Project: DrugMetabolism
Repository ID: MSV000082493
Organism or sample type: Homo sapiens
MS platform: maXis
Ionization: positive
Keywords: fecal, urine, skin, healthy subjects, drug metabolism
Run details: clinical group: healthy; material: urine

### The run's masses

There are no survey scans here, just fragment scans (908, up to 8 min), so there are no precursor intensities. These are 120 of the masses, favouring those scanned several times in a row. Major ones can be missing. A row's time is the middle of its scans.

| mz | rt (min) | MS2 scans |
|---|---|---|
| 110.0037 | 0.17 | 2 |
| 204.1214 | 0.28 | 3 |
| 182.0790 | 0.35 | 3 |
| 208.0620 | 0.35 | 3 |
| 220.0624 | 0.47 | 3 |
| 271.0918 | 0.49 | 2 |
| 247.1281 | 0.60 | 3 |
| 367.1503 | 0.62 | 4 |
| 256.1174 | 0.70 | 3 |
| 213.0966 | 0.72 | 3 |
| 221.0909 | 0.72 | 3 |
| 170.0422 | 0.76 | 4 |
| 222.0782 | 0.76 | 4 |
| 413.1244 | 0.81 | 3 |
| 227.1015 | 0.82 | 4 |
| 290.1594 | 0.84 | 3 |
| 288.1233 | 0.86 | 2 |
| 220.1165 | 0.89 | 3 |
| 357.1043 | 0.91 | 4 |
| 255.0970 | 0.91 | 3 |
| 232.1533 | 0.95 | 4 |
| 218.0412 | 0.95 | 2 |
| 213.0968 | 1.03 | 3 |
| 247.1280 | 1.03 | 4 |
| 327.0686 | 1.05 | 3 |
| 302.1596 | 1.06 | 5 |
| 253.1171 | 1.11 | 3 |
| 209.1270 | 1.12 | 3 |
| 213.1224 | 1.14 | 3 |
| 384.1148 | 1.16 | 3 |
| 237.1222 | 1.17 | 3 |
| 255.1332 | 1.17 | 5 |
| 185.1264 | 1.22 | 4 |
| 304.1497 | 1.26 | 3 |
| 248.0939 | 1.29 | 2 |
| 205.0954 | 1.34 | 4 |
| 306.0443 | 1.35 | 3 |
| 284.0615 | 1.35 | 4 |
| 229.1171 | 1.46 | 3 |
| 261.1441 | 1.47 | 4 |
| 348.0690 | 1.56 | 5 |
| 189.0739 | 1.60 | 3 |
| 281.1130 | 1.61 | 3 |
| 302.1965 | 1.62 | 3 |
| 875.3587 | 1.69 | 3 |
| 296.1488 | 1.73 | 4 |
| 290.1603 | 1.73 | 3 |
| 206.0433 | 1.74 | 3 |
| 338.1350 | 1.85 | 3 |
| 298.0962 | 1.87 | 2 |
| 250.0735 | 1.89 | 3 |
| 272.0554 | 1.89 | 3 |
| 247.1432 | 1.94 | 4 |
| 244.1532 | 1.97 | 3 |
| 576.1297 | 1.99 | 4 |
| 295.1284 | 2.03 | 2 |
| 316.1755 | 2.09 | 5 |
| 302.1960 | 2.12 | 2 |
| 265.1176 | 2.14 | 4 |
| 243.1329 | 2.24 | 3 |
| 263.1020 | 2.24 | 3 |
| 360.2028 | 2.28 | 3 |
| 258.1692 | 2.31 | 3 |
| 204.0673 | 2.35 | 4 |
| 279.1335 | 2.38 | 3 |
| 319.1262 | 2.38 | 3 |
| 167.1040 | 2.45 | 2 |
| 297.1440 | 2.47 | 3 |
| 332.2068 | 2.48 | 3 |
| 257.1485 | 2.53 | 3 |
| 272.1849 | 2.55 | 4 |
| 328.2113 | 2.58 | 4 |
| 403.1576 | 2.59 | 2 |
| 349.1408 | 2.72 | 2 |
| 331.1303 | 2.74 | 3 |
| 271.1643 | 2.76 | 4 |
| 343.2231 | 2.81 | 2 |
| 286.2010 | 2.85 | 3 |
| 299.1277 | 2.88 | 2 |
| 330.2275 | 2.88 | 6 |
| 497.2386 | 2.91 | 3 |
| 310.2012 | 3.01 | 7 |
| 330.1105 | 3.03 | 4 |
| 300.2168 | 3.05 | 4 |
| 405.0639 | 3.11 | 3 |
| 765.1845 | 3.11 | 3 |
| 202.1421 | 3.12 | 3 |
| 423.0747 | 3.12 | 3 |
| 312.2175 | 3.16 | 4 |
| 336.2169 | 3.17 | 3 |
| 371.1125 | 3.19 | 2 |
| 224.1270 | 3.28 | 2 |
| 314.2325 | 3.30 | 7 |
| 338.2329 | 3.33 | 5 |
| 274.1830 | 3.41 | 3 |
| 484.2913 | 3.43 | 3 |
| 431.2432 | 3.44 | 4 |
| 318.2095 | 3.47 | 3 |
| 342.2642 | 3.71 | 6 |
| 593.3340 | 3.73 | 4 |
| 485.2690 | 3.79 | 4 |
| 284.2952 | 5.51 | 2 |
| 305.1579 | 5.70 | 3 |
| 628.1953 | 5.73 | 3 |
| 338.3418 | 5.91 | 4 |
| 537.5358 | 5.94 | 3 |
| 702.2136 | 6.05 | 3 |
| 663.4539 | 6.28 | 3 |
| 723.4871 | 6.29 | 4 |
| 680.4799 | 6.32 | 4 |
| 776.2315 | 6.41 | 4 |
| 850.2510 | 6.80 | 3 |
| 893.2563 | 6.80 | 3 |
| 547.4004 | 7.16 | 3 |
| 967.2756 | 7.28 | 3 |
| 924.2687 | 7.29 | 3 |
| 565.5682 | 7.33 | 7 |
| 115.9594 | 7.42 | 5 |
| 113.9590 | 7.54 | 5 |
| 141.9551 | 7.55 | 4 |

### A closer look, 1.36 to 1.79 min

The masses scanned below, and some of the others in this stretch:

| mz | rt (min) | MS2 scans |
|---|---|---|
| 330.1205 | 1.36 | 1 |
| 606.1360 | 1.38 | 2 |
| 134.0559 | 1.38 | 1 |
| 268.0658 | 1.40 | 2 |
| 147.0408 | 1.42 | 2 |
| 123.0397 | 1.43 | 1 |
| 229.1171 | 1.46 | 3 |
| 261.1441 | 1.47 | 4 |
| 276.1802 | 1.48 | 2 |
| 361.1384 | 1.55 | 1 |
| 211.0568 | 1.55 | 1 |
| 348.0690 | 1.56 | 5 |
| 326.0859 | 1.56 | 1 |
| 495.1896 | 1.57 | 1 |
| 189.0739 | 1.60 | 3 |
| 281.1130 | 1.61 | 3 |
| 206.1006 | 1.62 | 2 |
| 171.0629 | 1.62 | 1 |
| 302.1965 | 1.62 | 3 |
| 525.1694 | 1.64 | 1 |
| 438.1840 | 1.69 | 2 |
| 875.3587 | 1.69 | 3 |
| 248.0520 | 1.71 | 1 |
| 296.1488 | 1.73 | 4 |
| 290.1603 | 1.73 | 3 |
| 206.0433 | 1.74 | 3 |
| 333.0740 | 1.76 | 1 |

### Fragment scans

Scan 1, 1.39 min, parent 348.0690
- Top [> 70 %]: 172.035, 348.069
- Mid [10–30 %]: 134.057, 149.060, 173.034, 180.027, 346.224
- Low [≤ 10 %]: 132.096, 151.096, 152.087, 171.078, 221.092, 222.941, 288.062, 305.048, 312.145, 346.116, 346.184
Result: Tentative composition C14H15NNaO8+. Another ion of the same compound would help confirm this. Estimated probability 0.71.
Annotated peaks:
m/z 134.057 C6H9NNaO+
m/z 149.060 C9H9O2+
m/z 172.035 C8H7NNaO2+
m/z 348.069 precursor

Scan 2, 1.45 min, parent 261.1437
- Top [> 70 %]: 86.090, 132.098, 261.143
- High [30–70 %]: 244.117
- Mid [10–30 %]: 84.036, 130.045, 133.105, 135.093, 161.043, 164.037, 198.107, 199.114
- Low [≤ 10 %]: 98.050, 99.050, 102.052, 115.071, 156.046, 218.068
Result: Composition C11H21N2O5+; not identified further.

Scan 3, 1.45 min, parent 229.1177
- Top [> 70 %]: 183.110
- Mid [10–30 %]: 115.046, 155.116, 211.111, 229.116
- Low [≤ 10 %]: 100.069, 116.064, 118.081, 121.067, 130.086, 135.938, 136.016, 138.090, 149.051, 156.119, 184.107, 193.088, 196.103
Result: Tentative composition C10H17N2O4+. Estimated probability 0.60.
Annotated peaks:
m/z 130.086 C6H12NO2+
m/z 138.090 C8H12NO+
m/z 155.116 C8H15N2O+
m/z 183.110 C9H15N2O2+
m/z 229.116 precursor

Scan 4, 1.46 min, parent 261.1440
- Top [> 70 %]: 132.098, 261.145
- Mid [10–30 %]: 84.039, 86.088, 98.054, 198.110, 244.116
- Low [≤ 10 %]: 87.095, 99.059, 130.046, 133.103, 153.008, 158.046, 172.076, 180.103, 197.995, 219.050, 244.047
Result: Tentative composition C11H21N2O5+.

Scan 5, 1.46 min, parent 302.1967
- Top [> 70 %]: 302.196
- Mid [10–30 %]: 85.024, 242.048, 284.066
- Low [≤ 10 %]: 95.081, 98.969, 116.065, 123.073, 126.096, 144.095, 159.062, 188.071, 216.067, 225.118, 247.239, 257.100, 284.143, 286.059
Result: Tentative composition C15H28NO5+. A better scan would help confirm this.

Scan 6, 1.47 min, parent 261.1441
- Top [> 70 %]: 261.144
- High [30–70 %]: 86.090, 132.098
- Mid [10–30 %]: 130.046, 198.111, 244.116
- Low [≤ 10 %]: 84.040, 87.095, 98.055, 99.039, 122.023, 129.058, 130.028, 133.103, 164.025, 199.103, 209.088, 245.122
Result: Tentative composition C11H21N2O5+.

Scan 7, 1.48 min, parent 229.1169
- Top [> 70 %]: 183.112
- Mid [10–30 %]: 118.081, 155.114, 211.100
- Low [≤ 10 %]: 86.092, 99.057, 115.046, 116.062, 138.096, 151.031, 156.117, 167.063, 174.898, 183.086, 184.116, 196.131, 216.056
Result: Likely formula C10H16N2O4 ([M+H]+, ion C10H17N2O4+). Estimated probability 0.79.
Annotated peaks:
m/z 183.112 C9H15N2O2+

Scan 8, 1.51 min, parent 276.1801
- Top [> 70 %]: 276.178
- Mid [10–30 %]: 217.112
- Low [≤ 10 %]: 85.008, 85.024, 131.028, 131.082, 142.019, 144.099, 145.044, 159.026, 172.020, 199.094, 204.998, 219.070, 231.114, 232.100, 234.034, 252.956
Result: Composition C13H26NO5+; not identified further. A better scan would help confirm this.

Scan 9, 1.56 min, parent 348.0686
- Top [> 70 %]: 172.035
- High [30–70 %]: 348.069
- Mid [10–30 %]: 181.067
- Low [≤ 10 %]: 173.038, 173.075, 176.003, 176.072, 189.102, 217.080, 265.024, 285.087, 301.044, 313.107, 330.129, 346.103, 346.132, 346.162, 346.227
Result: Tentative composition C14H15NNaO8+. Another ion of the same compound would help confirm this. Estimated probability 0.68.
Annotated peaks:
m/z 172.035 C8H7NNaO2+
m/z 348.069 precursor

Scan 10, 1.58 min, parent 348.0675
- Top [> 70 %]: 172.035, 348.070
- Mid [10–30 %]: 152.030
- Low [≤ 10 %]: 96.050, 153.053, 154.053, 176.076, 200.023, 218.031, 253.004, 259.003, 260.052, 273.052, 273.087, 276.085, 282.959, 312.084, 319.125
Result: Tentative composition C14H15NNaO8+. Another ion of the same compound would help confirm this. Estimated probability 0.65.
Annotated peaks:
m/z 152.030 C5H7NNaO3+
m/z 153.053 C8H9O3+
m/z 172.035 C8H7NNaO2+
m/z 218.031 C7H8NO7+
m/z 348.070 precursor

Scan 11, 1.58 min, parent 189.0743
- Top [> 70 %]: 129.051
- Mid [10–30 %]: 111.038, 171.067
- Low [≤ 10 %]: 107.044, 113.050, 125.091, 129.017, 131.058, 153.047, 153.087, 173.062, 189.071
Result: Tentative composition C8H13O5+. Much of the strong signal is not assigned to this ion.

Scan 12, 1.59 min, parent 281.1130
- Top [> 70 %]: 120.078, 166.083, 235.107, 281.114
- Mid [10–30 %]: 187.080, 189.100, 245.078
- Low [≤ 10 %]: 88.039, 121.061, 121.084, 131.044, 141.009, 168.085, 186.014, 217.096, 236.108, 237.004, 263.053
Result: Composition C13H17N2O5+; not identified further. Estimated probability 1.00.
Annotated peaks:
m/z 88.039 C3H6NO2+
m/z 121.061 C3H9N2O3+
m/z 131.044 C4H7N2O3+
m/z 189.100 C11H13N2O+
m/z 217.096 C12H13N2O2+
m/z 235.107 C12H15N2O3+
m/z 281.114 precursor

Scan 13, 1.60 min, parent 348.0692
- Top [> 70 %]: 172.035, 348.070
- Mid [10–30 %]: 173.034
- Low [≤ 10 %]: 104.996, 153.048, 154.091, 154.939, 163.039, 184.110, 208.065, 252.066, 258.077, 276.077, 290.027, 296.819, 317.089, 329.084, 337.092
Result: Tentative composition C14H15NNaO8+. Another ion of the same compound would help confirm this. Estimated probability 0.52.
Annotated peaks:
m/z 163.039 C9H7O3+
m/z 172.035 C8H7NNaO2+
m/z 348.070 precursor

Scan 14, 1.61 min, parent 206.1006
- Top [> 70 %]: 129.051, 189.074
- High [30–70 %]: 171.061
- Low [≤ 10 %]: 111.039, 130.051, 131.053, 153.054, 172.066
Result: Likely formula C8H12O5 ([M+NH4]+, ion C8H16NO5+).

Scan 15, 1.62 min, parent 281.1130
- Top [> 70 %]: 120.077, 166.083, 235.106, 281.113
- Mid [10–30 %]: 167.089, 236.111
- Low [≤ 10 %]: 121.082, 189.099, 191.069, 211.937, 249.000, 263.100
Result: Likely Asp-Phe, NC(CC(=O)O)C(=O)NC(Cc1ccccc1)C(=O)O or a close isomer (C13H16N2O5, [M+H]+). Estimated probability 0.83.
Annotated peaks:
m/z 235.106 C12H15N2O3+
m/z 281.113 precursor

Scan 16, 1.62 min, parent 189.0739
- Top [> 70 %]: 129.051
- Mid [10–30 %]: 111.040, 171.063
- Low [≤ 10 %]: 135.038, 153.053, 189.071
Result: Appears at about the same time as scan 14, and together they fit one molecule, C8H12O5, as [M+NH4]+ there and [M+H]+ here. So this ion is probably C8H13O5+.

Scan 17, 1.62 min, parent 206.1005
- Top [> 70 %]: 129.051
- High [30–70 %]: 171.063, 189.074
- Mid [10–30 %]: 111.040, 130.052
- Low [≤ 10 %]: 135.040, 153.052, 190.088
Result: Likely formula C8H12O5 ([M+NH4]+, ion C8H16NO5+). Much of the strong signal is not assigned to this ion.

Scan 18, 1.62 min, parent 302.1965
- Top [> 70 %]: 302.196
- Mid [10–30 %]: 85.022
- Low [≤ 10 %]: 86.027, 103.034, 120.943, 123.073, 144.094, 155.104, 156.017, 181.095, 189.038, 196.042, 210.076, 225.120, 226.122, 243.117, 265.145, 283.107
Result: Tentative composition C15H28NO5+. A better scan would help confirm this.

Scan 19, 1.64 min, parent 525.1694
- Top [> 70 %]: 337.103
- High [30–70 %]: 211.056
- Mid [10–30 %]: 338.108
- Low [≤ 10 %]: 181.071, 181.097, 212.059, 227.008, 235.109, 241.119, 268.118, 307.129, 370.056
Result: Tentative formulas, best first: C23H29N2O12+, score 0.10. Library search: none.

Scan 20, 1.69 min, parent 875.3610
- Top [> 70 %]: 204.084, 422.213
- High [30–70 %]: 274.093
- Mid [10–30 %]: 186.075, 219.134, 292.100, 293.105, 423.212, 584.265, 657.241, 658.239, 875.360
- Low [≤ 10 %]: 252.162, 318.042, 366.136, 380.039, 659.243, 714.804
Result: Tentative composition C34H59N4O22+. Estimated probability 0.58.
Annotated peaks:
m/z 186.075 C8H12NO4+
m/z 219.134 C9H19N2O4+
m/z 658.239 C22H44NO21+
m/z 875.360 precursor

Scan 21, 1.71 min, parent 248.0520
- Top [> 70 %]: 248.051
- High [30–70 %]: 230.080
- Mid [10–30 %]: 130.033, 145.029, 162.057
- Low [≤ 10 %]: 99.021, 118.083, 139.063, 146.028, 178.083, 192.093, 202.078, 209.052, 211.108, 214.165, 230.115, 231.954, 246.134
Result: Composition C10H11NNaO5+; not identified further. Another ion of the same compound would help confirm this.

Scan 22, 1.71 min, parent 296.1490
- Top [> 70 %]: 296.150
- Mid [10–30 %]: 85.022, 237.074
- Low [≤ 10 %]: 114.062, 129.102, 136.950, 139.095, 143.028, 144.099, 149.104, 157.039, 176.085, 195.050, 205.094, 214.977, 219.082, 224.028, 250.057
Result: Tentative composition C15H22NO5+. A better scan would help confirm this.

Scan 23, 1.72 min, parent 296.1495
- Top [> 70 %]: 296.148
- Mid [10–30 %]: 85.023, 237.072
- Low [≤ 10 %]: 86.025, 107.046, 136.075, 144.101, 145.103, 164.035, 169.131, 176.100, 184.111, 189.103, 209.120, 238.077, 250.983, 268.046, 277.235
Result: Tentative composition C15H22NO5+. A better scan would help confirm this.

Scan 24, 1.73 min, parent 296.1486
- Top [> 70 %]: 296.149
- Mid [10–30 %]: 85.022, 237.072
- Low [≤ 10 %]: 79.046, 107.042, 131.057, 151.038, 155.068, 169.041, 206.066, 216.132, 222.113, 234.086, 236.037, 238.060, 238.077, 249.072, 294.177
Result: Tentative composition C15H22NO5+. A better scan would help confirm this.

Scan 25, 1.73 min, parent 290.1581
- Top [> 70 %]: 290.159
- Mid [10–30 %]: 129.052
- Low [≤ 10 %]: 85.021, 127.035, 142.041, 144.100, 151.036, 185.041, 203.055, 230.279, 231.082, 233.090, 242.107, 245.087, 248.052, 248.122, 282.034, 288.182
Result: Composition C13H24NO6+; not identified further. A better scan would help confirm this.

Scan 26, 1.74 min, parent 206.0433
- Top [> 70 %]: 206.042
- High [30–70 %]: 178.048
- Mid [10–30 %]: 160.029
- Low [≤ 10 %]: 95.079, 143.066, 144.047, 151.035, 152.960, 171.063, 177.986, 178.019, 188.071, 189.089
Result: Likely formula C10H7NO4 ([M+H]+, ion C10H8NO4+). A better scan would help confirm this. Estimated probability 0.91.
Structure candidates for C10H7NO4 [M+H]+, most likely first:
xanthurenic acid, O=C(O)c1cc(O)c2cccc(O)c2n1: 35%
other: 65%
Annotated peaks:
m/z 178.048 C9H8NO3+
m/z 206.042 precursor

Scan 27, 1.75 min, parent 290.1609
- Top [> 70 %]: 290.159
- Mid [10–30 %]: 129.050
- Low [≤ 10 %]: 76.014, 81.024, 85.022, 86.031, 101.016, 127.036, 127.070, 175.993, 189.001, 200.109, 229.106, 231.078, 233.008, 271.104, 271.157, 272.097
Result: Tentative composition C13H24NO6+. A better scan would help confirm this.

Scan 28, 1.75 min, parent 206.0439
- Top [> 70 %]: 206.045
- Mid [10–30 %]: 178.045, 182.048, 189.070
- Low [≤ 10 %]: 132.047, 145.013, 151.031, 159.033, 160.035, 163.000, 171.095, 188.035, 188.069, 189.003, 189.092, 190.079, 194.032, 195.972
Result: Composition C10H8NO4+; not identified further. A better scan would help confirm this.

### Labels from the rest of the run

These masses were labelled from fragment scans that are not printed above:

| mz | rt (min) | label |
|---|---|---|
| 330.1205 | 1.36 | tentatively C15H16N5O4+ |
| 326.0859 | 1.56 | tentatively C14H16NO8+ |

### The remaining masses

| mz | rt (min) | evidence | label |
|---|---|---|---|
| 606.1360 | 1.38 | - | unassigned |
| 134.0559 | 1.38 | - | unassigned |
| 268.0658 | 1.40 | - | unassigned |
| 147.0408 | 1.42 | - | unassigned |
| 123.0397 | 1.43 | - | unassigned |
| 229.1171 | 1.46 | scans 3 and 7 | probably C10H16N2O4 [M+H]+ |
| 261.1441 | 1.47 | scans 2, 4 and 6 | probably C11H21N2O5+ |
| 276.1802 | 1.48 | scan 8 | probably C13H26NO5+ |
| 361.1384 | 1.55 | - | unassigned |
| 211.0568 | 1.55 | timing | probably [M+Na]+ of the molecule that gives 206.1006 (C8H12O5) |
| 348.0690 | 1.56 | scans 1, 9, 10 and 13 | tentatively C14H15NNaO8+ |
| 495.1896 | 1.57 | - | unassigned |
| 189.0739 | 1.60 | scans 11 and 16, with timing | probably [M+H]+ of the molecule that gives 206.1006 (C8H12O5) |
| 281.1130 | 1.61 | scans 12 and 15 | likely Asp-Phe or an isomer, C13H16N2O5 [M+H]+ |
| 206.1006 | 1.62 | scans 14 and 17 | probably C8H12O5 [M+NH4]+ |
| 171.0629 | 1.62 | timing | probably [M+H-H2O]+ of the molecule that gives 206.1006 (C8H12O5) |
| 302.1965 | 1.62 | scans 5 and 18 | tentatively C15H28NO5+ |
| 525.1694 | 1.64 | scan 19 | unassigned |
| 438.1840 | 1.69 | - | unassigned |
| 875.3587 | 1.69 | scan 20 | tentatively C34H59N4O22+ |
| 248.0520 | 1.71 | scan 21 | probably C10H11NNaO5+ |
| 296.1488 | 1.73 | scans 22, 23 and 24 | tentatively C15H22NO5+ |
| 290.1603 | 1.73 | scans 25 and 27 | probably C13H24NO6+ |
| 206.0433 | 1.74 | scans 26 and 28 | probably C10H7NO4 [M+H]+ |
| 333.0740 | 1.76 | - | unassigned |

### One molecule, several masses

- At 1.62 min, 4 masses probably come from one molecule, C8H12O5: 206.1006 [M+NH4]+, 189.0739 [M+H]+, 211.0568 [M+Na]+ and 171.0629 [M+H-H2O]+.